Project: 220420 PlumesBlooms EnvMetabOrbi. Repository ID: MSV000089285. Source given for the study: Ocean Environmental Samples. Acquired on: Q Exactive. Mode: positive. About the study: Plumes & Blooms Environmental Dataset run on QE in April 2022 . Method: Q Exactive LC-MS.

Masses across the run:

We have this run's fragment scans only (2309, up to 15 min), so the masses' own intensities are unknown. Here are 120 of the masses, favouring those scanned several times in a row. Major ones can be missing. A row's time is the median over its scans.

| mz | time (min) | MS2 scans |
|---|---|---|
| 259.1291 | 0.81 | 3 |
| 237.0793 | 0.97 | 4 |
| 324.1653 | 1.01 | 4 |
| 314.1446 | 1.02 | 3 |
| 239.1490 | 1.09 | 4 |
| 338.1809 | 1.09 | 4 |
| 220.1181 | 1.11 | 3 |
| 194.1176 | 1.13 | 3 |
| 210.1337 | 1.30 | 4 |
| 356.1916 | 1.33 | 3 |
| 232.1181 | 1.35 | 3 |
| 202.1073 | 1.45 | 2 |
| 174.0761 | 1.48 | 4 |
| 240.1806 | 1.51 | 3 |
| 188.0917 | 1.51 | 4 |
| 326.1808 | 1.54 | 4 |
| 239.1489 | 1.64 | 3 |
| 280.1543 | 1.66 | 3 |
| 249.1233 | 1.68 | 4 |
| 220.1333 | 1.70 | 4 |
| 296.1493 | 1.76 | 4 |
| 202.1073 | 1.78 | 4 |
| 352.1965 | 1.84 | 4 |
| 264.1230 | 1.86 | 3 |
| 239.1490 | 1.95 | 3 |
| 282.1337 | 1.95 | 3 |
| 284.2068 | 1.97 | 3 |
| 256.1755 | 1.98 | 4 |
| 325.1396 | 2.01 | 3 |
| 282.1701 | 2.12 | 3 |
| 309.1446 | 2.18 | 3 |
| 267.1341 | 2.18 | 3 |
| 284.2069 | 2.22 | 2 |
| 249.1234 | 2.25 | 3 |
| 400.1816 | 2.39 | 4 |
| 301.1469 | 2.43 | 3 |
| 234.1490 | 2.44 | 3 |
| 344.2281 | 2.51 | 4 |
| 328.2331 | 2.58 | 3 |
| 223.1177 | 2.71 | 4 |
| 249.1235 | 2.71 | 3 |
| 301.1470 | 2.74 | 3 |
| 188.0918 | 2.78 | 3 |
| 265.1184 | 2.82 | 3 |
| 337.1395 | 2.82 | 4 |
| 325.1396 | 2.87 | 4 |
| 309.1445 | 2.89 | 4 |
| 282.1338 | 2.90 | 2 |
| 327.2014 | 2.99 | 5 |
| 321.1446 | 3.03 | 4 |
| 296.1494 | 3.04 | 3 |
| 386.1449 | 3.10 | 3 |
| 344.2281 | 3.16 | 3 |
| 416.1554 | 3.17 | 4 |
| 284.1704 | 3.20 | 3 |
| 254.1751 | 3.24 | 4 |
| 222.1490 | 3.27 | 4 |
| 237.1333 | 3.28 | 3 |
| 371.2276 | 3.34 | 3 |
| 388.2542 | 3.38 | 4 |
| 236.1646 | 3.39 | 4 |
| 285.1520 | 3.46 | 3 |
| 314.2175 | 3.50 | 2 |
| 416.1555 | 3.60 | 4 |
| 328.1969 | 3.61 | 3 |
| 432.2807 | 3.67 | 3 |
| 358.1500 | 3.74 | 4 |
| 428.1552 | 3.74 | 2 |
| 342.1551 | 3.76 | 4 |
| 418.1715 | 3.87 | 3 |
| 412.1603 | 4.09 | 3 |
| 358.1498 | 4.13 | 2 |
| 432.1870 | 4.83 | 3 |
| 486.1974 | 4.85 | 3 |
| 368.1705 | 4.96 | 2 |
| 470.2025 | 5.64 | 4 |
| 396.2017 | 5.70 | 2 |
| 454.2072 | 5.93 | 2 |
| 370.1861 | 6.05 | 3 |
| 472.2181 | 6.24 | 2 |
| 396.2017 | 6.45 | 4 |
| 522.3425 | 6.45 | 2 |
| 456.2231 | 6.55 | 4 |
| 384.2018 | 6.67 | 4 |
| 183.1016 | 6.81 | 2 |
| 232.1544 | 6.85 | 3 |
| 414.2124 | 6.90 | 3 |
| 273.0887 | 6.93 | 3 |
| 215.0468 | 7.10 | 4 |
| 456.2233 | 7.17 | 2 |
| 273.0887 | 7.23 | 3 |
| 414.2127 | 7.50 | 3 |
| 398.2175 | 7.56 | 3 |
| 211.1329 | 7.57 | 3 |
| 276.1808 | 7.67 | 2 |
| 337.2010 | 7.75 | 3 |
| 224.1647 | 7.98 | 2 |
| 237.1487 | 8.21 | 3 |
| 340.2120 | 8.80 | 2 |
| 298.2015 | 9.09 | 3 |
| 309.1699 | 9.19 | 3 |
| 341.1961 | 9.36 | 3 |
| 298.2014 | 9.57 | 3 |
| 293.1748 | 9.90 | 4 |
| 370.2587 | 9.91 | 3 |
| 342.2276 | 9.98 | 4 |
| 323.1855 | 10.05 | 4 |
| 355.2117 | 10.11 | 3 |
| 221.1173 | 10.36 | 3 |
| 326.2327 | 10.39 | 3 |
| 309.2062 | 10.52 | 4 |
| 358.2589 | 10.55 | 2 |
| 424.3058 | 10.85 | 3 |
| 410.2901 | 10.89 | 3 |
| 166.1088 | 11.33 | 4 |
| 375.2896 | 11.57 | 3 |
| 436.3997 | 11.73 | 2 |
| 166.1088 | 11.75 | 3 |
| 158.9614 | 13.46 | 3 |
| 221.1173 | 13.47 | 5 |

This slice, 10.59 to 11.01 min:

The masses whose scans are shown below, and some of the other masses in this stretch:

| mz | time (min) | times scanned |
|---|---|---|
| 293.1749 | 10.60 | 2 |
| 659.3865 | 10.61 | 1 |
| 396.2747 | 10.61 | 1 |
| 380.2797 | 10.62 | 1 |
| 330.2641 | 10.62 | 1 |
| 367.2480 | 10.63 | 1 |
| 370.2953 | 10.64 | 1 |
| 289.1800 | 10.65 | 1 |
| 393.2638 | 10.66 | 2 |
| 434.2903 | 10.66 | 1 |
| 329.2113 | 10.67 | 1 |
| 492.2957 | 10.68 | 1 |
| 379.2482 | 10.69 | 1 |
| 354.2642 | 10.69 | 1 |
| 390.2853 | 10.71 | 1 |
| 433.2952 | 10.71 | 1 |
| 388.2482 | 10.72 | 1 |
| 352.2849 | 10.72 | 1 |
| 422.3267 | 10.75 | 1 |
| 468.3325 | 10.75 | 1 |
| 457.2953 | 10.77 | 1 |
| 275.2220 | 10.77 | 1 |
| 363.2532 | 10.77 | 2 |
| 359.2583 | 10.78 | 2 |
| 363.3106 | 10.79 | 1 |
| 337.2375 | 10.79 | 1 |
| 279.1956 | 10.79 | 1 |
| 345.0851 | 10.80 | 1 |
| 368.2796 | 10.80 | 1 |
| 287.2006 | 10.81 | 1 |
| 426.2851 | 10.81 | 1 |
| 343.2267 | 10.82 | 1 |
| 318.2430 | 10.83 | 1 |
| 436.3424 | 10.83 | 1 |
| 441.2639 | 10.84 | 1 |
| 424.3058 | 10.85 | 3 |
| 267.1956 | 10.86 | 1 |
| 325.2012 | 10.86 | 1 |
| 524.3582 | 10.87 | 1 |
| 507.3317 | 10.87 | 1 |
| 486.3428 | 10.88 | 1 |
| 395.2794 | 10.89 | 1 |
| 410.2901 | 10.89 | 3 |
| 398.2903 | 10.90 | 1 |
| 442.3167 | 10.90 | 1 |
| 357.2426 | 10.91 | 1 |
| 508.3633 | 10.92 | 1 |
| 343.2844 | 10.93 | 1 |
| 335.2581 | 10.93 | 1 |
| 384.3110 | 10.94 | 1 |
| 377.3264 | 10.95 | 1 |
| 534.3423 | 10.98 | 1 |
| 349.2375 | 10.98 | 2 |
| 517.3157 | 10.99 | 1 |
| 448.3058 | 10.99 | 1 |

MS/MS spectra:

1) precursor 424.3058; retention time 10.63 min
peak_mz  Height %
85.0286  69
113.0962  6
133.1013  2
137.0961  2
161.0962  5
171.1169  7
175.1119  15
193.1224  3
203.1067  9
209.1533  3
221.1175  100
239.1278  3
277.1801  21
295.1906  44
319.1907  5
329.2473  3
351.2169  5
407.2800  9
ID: C24H42NO5+; most likely C24H38O5 as [M+NH4]+. No structure assigned. (p = 0.91).
Peaks: 407.2800: C24H39O5+ loss of NH3 | 351.2169: C20H31O5+ loss of C4H11N | 295.1906: C17H27O4+ loss of C7H15NO | 277.1801: C17H25O3+ loss of C7H17NO2 | 221.1175: C13H17O3+ | 203.1067: C13H15O2+ | 175.1119: C12H15O+ | 171.1169: C13H15+ | 161.0962: C11H13O+ | 113.0962: C7H13O+ | 85.0286: C4H5O2+

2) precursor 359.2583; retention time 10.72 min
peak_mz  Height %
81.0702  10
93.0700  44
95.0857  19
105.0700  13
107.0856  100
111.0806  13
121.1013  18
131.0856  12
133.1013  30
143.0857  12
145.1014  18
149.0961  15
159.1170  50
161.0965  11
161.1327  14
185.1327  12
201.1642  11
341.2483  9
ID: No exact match. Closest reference: Bufalin, CC12CCC(O)CC1CCC1C2CCC2(C)C(c3ccc(=O)oc3)CCC12O ([M+H]+ 387.2530), shifted by -27.9949 (-CO). Formula C23H34O3, [M+H]+. Treat the relationship as a lead only.
Peaks: 341.2483: C23H33O2+ loss of H2O | 185.1327: C14H17+ loss of C9H18O3 | 161.1327: C12H17+ loss of C11H18O3 | 161.0965: C11H13O+ loss of C12H22O2 | 159.1170: C12H15+ | 145.1014: C11H13+ | 143.0857: C11H11+ | 133.1013: C10H13+ | 131.0856: C10H11+ | 121.1013: C9H13+ | 107.0856: C8H11+ | 105.0700: C8H9+ | 95.0857: C7H11+ | 93.0700: C7H9+ | 81.0702: C6H9+

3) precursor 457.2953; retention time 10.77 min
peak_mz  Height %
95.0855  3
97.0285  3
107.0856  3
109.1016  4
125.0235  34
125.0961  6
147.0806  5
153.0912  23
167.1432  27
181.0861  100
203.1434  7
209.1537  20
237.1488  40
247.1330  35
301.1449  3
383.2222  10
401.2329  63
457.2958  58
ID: Composition C28H41O5+; not identified further. (p = 0.97).
Peaks: 457.2958: precursor | 401.2329: C24H33O5+ loss of C4H8 | 383.2222: C24H31O4+ loss of C4H10O | 247.1330: C15H19O3+ | 237.1488: C14H21O3+ | 209.1537: C13H21O2+ | 203.1434: C14H19O+ | 181.0861: C10H13O3+ | 167.1432: C11H19O+ | 153.0912: C9H13O2+ | 147.0806: C10H11O+ | 125.0961: C8H13O+ | 125.0235: C6H5O3+

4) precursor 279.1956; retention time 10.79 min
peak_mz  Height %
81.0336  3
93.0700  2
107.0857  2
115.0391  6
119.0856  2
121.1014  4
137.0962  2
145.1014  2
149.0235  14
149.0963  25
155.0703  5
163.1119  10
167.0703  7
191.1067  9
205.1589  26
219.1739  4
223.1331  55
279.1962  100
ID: Composition C17H27O3+; not identified further. (p = 1.00).
Peaks: 279.1962: precursor | 223.1331: C13H19O3+ loss of C4H8 | 219.1739: C15H23O+ loss of C2H4O2 | 205.1589: C14H21O+ loss of C3H6O2 | 191.1067: C12H15O2+ loss of C5H12O | 167.0703: C9H11O3+ loss of C8H16 | 163.1119: C11H15O+ loss of C6H12O2 | 155.0703: C8H11O3+ loss of C9H16 | 149.0963: C10H13O+ loss of C7H14O2 | 145.1014: C11H13+ loss of C6H14O3 | 121.1014: C9H13+ loss of C8H14O3 | 115.0391: C5H7O3+ loss of C12H20 | 107.0857: C8H11+ loss of C9H16O3 | 93.0700: C7H9+ loss of C10H18O3 | 81.0336: C5H5O+ loss of C12H22O2

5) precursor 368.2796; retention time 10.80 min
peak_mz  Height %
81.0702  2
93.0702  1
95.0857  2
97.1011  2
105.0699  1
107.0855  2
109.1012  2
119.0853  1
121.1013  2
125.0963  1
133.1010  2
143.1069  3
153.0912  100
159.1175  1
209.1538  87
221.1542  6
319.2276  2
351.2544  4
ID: Composition C21H38NO4+; not identified further. (p = 0.95).
Peaks: 221.1542: C14H21O2+ loss of C7H17NO2 | 209.1538: C13H21O2+ loss of C8H17NO2 | 153.0912: C9H13O2+

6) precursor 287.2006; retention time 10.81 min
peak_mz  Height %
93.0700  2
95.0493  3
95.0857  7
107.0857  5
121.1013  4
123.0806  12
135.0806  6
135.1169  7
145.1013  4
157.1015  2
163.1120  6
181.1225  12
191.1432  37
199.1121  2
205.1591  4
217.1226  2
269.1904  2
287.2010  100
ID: Composition C19H27O2+; not identified further. (p = 1.00).
Peaks: 287.2010: precursor | 269.1904: C19H25O+ loss of H2O | 217.1226: C14H17O2+ loss of C5H10 | 205.1591: C14H21O+ loss of C5H6O | 199.1121: C14H15O+ loss of C5H12O | 191.1432: C13H19O+ loss of C6H8O | 181.1225: C11H17O2+ loss of C8H10 | 163.1120: C11H15O+ loss of C8H12O | 157.1015: C12H13+ loss of C7H14O2 | 145.1013: C11H13+ loss of C8H14O2 | 135.1169: C10H15+ loss of C9H12O2 | 135.0806: C9H11O+ loss of C10H16O | 123.0806: C8H11O+ loss of C11H16O | 121.1013: C9H13+ loss of C10H14O2 | 107.0857: C8H11+ loss of C11H16O2 | 95.0857: C7H11+ loss of C12H16O2 | 95.0493: C6H7O+ loss of C13H20O | 93.0700: C7H9+ loss of C12H18O2

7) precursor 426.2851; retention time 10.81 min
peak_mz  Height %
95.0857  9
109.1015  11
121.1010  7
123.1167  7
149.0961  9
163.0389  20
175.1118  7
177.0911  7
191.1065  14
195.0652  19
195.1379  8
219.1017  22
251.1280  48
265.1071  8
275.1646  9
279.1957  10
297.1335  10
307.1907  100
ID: C23H40NO6+; most likely C23H36O6 as [M+NH4]+. No structure assigned. (p = 0.94).
Peaks: 307.1907: C18H27O4+ loss of C5H13NO2 | 297.1335: C15H21O6+ loss of C8H19N | 279.1957: C17H27O3+ loss of C6H13NO3 | 251.1280: C14H19O4+ loss of C9H21NO2 | 219.1017: C13H15O3+ | 195.1379: C12H19O2+ | 195.0652: C10H11O4+ | 191.1065: C12H15O2+ | 177.0911: C11H13O2+ | 175.1118: C12H15O+ | 163.0389: C9H7O3+ | 149.0961: C10H13O+ | 123.1167: C9H15+ | 121.1010: C9H13+ | 109.1015: C8H13+ | 95.0857: C7H11+

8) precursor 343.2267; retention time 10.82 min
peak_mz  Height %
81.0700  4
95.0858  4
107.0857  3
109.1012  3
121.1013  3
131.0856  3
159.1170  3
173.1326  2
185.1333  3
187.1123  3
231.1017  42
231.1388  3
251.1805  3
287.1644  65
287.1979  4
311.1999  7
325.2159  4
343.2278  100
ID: Composition C22H31O3+; not identified further. (p = 0.99).
Peaks: 343.2278: precursor | 325.2159: C22H29O2+ loss of H2O | 311.1999: C21H27O2+ loss of CH4O | 287.1644: C18H23O3+ loss of C4H8 | 251.1805: C19H23+ loss of C3H8O3 | 231.1388: C15H19O2+ loss of C7H12O | 231.1017: C14H15O3+ loss of C8H16 | 187.1123: C13H15O+ loss of C9H16O2 | 185.1333: C14H17+ loss of C8H14O3 | 159.1170: C12H15+ loss of C10H16O3 | 131.0856: C10H11+ | 121.1013: C9H13+ | 109.1012: C8H13+ | 107.0857: C8H11+ | 95.0858: C7H11+ | 81.0700: C6H9+

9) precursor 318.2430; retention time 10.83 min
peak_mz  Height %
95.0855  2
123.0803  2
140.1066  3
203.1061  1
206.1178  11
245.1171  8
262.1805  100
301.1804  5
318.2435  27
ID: C20H32NO2+; most likely C20H31NO2 as [M+H]+. No structure assigned. (p = 0.88).
Peaks: 318.2435: precursor | 262.1805: C16H24NO2+ loss of C4H8 | 206.1178: C12H16NO2+ loss of C8H16

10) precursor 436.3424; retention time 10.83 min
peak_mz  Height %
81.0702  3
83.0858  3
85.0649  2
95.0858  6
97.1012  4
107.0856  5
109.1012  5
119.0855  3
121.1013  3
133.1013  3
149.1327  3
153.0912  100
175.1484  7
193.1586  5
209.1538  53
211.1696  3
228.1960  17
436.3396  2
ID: Ion formula probably C26H46NO4+. (p = 0.77).
Peaks: 436.3396: precursor | 228.1960: C13H26NO2+ | 209.1538: C13H21O2+ | 193.1586: C13H21O+ | 175.1484: C13H19+ | 153.0912: C9H13O2+ | 109.1012: C8H13+ | 107.0856: C8H11+ | 95.0858: C7H11+

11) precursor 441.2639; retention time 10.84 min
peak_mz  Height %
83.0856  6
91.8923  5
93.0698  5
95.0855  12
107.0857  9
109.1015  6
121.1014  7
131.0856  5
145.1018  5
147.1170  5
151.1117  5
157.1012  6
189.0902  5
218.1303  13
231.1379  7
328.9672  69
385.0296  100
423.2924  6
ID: Fragments with one fitting formula: 157.1012 C12H13+, 131.0856 C10H11+, 121.1014 C9H13+, 109.1015 C8H13+, 107.0857 C8H11+, 95.0855 C7H11+, 93.0698 C7H9+, 83.0856 C6H11+.

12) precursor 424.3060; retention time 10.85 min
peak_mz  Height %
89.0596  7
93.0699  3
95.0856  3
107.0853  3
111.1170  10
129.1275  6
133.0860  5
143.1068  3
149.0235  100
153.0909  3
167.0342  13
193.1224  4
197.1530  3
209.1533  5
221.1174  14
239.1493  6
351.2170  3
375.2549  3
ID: C24H42NO5+; most likely C24H38O5 as [M+NH4]+. No structure assigned. (p = 0.93).
Peaks: 221.1174: C13H17O3+ | 209.1533: C13H21O2+ | 167.0342: C8H7O4+ | 149.0235: C8H5O3+ | 129.1275: C8H17O+ | 111.1170: C8H15+

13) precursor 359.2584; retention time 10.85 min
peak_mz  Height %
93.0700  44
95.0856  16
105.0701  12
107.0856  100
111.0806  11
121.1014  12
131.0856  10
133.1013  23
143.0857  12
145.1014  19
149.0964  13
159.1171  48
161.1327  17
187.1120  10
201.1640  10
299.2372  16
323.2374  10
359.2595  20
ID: C23H35O3+; most likely C23H34O3 as [M+H]+. No structure assigned. (p = 0.87).
Peaks: 359.2595: precursor | 323.2374: C23H31O+ loss of 2 H2O | 299.2372: C21H31O+ loss of C2H4O2 | 201.1640: C15H21+ loss of C8H14O3 | 187.1120: C13H15O+ loss of C10H20O2 | 161.1327: C12H17+ loss of C11H18O3 | 159.1171: C12H15+ | 149.0964: C10H13O+ | 145.1014: C11H13+ | 143.0857: C11H11+ | 133.1013: C10H13+ | 131.0856: C10H11+ | 121.1014: C9H13+ | 111.0806: C7H11O+ | 107.0856: C8H11+ | 105.0701: C8H9+ | 95.0856: C7H11+ | 93.0700: C7H9+

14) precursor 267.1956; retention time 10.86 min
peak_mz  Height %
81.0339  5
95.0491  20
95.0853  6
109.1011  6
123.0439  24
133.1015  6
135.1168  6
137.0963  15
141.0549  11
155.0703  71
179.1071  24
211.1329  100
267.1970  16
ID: Composition C16H27O3+; not identified further. (p = 0.95).
Peaks: 267.1970: precursor | 211.1329: C12H19O3+ loss of C4H8 | 179.1071: C11H15O2+ loss of C5H12O | 155.0703: C8H11O3+ loss of C8H16 | 141.0549: C7H9O3+ loss of C9H18 | 137.0963: C9H13O+ loss of C7H14O2 | 135.1168: C10H15+ loss of C6H12O3 | 133.1015: C10H13+ loss of C6H14O3 | 123.0439: C7H7O2+ loss of C9H20O | 109.1011: C8H13+ loss of C8H14O3 | 95.0853: C7H11+ loss of C9H16O3 | 95.0491: C6H7O+ loss of C10H20O2 | 81.0339: C5H5O+ loss of C11H22O2

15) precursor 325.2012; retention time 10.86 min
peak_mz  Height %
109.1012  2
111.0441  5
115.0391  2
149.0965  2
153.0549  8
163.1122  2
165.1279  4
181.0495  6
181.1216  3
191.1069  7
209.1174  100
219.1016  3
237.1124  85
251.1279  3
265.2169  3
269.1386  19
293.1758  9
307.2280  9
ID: Ion formula probably C18H29O5+. (p = 0.84).
Peaks: 293.1758: C17H25O4+ loss of CH4O | 269.1386: C14H21O5+ loss of C4H8 | 237.1124: C13H17O4+ loss of C5H12O | 209.1174: C12H17O3+ loss of C6H12O2 | 191.1069: C12H15O2+ loss of C6H14O3 | 181.0495: C9H9O4+ loss of C9H20O | 165.1279: C11H17O+ loss of C7H12O4 | 153.0549: C8H9O3+ loss of C10H20O2 | 111.0441: C6H7O2+

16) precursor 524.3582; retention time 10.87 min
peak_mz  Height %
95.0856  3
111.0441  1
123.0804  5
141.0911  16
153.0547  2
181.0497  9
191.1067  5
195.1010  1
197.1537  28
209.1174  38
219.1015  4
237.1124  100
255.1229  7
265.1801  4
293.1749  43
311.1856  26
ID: Ion formula probably C29H50NO7+. (p = 0.85).
Peaks: 311.1856: C17H27O5+ | 293.1749: C17H25O4+ | 255.1229: C13H19O5+ | 237.1124: C13H17O4+ | 209.1174: C12H17O3+ | 197.1537: C12H21O2+ | 191.1067: C12H15O2+ | 181.0497: C9H9O4+ | 141.0911: C8H13O2+ | 123.0804: C8H11O+

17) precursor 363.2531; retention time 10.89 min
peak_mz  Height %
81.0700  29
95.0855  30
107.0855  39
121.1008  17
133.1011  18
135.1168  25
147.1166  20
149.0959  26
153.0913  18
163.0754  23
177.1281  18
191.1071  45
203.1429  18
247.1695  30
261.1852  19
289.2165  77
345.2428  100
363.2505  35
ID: Composition C22H35O4+; not identified further. (p = 0.99).
Peaks: 363.2505: precursor | 345.2428: C22H33O3+ loss of H2O | 289.2165: C19H29O2+ loss of C3H6O2 | 261.1852: C17H25O2+ loss of C5H10O2 | 247.1695: C16H23O2+ loss of C6H12O2 | 203.1429: C14H19O+ loss of C8H16O3 | 191.1071: C12H15O2+ loss of C10H20O2 | 177.1281: C12H17O+ loss of C10H18O3 | 163.0754: C10H11O2+ | 153.0913: C9H13O2+ | 149.0959: C10H13O+ | 147.1166: C11H15+ | 135.1168: C10H15+ | 133.1011: C10H13+ | 121.1008: C9H13+ | 107.0855: C8H11+ | 95.0855: C7H11+ | 81.0700: C6H9+

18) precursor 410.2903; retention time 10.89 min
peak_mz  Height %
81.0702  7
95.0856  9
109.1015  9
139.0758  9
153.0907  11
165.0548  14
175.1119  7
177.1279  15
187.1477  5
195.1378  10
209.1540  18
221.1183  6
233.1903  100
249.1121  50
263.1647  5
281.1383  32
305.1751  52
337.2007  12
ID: Ion formula probably C23H40NO5+. This scan alone may not settle the call. (p = 0.79).
Peaks: 337.2007: C19H29O5+ loss of C4H11N | 281.1383: C15H21O5+ loss of C8H19N | 263.1647: C16H23O3+ loss of C7H17NO2 | 233.1903: C16H25O+ loss of C7H15NO4 | 221.1183: C13H17O3+ loss of C10H23NO2 | 209.1540: C13H21O2+ | 195.1378: C12H19O2+ | 187.1477: C14H19+ | 177.1279: C12H17O+ | 175.1119: C12H15O+ | 165.0548: C9H9O3+ | 153.0907: C9H13O2+ | 139.0758: C8H11O2+ | 109.1015: C8H13+ | 95.0856: C7H11+ | 81.0702: C6H9+

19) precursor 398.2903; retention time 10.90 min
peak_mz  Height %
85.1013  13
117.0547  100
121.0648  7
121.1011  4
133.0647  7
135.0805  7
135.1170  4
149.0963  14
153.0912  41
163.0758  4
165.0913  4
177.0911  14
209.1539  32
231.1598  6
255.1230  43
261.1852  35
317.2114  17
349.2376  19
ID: C22H40NO5+; most likely C22H36O5 as [M+NH4]+. No structure assigned. (p = 0.91).
Peaks: 349.2376: C21H33O4+ | 317.2114: C20H29O3+ | 255.1230: C13H19O5+ loss of C9H21N | 231.1598: C12H23O4+ loss of C10H17NO | 209.1539: C13H21O2+ loss of C9H19NO3 | 177.0911: C11H13O2+ | 165.0913: C10H13O2+ | 163.0758: C10H11O2+ | 153.0912: C9H13O2+ | 149.0963: C10H13O+ | 135.1170: C10H15+ | 135.0805: C9H11O+ | 133.0647: C9H9O+ | 121.1011: C9H13+ | 121.0648: C8H9O+ | 117.0547: C5H9O3+ | 85.1013: C6H13+

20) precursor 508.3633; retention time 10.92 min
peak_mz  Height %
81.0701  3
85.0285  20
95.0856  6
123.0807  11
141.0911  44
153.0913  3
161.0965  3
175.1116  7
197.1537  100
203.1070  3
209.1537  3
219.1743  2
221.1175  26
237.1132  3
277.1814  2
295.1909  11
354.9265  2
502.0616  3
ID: Ion formula probably C29H50NO6+. (p = 0.80).
Peaks: 295.1909: C17H27O4+ | 221.1175: C13H17O3+ | 197.1537: C12H21O2+ | 175.1116: C12H15O+ | 141.0911: C8H13O2+ | 123.0807: C8H11O+ | 95.0856: C7H11+ | 85.0285: C4H5O2+

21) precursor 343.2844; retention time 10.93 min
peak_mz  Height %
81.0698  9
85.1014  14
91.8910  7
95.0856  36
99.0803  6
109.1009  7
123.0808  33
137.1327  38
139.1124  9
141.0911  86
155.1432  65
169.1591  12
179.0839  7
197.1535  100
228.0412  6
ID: C20H39O4+; most likely C20H38O4 as [M+H]+. No structure assigned. (p = 0.76).
Peaks: 197.1535: C12H21O2+ loss of C8H18O2 | 169.1591: C11H21O+ loss of C9H18O3 | 155.1432: C10H19O+ loss of C10H20O3 | 141.0911: C8H13O2+ | 139.1124: C9H15O+ | 137.1327: C10H17+ | 123.0808: C8H11O+ | 109.1009: C8H13+ | 99.0803: C6H11O+ | 95.0856: C7H11+ | 85.1014: C6H13+ | 81.0698: C6H9+

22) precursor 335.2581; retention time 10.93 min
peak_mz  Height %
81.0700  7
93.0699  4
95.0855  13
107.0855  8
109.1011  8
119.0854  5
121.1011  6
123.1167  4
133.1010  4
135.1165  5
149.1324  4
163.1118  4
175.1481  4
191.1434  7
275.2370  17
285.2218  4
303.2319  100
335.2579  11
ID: C21H35O3+; most likely C21H34O3 as [M+H]+. No structure assigned. (p = 0.90).
Peaks: 335.2579: precursor | 303.2319: C20H31O2+ loss of CH4O | 285.2218: C20H29O+ | 275.2370: C19H31O+ loss of C2H4O2 | 191.1434: C13H19O+ loss of C8H16O2 | 149.1324: C11H17+ loss of C10H18O3 | 135.1165: C10H15+ | 133.1010: C10H13+ | 121.1011: C9H13+ | 119.0854: C9H11+ | 109.1011: C8H13+ | 107.0855: C8H11+ | 95.0855: C7H11+ | 93.0699: C7H9+ | 81.0700: C6H9+

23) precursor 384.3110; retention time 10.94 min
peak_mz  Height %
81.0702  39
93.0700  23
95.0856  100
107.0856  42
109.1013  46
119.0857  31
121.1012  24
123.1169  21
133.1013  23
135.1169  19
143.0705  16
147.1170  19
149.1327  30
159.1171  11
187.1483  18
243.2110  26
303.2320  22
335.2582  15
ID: C22H42NO4+; most likely C22H38O4 as [M+NH4]+. No structure assigned. (p = 0.99). Likely class: Prenol lipids.
Peaks: 335.2582: C21H35O3+ | 303.2320: C20H31O2+ | 187.1483: C14H19+ | 159.1171: C12H15+ | 149.1327: C11H17+ | 147.1170: C11H15+ | 143.0705: C7H11O3+ | 135.1169: C10H15+ | 133.1013: C10H13+ | 123.1169: C9H15+ | 121.1012: C9H13+ | 119.0857: C9H11+ | 109.1013: C8H13+ | 107.0856: C8H11+ | 95.0856: C7H11+ | 93.0700: C7H9+ | 81.0702: C6H9+

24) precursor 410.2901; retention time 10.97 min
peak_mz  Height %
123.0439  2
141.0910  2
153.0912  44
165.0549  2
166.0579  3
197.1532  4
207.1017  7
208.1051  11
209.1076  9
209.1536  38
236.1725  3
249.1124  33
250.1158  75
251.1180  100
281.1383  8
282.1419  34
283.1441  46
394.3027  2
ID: Ion formula probably C23H40NO5+. This scan alone may not settle the call. Much of the strong signal is not assigned to this ion.

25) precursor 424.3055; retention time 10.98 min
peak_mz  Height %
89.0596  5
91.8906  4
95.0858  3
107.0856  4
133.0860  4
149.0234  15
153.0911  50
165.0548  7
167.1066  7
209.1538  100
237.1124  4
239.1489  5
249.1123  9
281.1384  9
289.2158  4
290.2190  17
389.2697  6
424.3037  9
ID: C24H42NO5+; most likely C24H38O5 as [M+NH4]+. No structure assigned. This scan alone may not settle the call. (p = 0.89).
Peaks: 424.3037: precursor | 389.2697: C24H37O4+ loss of H2O + NH3 | 289.2158: C19H29O2+ loss of C5H13NO3 | 281.1384: C15H21O5+ loss of C9H21N | 209.1538: C13H21O2+ | 167.1066: C10H15O2+ | 165.0548: C9H9O3+ | 153.0911: C9H13O2+ | 149.0234: C8H5O3+

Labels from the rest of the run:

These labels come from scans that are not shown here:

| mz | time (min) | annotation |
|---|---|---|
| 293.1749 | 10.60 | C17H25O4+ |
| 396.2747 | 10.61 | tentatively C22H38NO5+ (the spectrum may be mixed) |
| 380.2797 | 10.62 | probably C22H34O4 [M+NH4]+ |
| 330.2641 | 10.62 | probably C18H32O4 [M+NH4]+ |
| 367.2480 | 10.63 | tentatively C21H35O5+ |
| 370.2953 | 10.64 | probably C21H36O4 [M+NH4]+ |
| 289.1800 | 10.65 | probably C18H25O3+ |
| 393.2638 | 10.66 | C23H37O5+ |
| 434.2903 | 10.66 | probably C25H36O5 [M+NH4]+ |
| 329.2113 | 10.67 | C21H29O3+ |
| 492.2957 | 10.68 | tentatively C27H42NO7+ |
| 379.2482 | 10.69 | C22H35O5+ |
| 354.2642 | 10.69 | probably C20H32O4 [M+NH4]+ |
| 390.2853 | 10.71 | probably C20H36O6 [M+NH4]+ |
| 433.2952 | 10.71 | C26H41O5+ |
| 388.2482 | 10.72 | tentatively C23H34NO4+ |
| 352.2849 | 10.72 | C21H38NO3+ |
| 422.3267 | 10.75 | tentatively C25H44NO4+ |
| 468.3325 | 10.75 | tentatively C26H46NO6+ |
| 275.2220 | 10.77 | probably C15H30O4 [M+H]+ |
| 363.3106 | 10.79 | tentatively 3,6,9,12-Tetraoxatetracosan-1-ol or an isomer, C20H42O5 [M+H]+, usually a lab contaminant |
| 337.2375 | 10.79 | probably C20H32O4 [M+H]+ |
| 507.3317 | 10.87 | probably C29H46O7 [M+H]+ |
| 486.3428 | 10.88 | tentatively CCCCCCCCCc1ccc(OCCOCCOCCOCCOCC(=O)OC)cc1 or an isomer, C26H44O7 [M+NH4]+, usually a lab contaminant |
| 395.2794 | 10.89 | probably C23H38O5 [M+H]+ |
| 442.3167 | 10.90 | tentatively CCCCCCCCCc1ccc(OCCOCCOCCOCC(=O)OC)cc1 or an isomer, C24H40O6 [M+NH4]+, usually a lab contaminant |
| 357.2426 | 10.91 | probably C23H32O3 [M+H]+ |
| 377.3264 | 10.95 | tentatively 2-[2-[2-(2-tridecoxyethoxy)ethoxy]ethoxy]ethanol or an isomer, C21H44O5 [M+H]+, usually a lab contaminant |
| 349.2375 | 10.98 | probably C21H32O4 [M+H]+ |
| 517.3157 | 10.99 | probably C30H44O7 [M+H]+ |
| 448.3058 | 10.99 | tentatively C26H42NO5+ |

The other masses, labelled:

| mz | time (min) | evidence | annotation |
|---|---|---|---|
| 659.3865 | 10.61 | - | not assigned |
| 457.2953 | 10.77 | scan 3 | C28H41O5+ |
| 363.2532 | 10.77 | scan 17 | C22H35O4+ |
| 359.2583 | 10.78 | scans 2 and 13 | probably C23H34O3 [M+H]+ |
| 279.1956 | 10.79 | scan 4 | C17H27O3+ |
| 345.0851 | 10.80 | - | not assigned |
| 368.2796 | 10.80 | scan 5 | C21H38NO4+ |
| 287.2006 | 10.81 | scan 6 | C19H27O2+ |
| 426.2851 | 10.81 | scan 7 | probably C23H36O6 [M+NH4]+ |
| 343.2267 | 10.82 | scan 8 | C22H31O3+ |
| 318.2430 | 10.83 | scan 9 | probably C20H31NO2 [M+H]+ |
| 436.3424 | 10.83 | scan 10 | tentatively C26H46NO4+ |
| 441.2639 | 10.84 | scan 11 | not assigned |
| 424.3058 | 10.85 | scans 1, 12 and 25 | probably C24H38O5 [M+NH4]+ |
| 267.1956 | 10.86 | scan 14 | C16H27O3+ |
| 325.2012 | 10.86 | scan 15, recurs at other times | tentatively C18H29O5+ (perhaps background, or a peak's tail) |
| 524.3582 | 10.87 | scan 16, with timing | probably [M+NH4]+ of the molecule that gives 507.3317 (C29H46O7) |
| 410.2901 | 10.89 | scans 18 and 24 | tentatively C23H40NO5+ |
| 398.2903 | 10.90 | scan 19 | probably C22H36O5 [M+NH4]+ |
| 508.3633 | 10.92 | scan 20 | tentatively C29H50NO6+ |
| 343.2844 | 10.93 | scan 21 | probably C20H38O4 [M+H]+ |
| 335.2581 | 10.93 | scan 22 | probably C21H34O3 [M+H]+ |
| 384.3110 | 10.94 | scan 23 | probably C22H38O4 [M+NH4]+ |
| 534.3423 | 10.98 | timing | probably [M+NH4]+ of the molecule that gives 517.3157 (C30H44O7) |

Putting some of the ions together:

- At 10.87 min, 2 masses probably come from one molecule, C29H46O7: 507.3317 [M+H]+ and 524.3582 [M+NH4]+.
- At 10.99 min, 2 masses probably come from one molecule, C30H44O7: 517.3157 [M+H]+ and 534.3423 [M+NH4]+.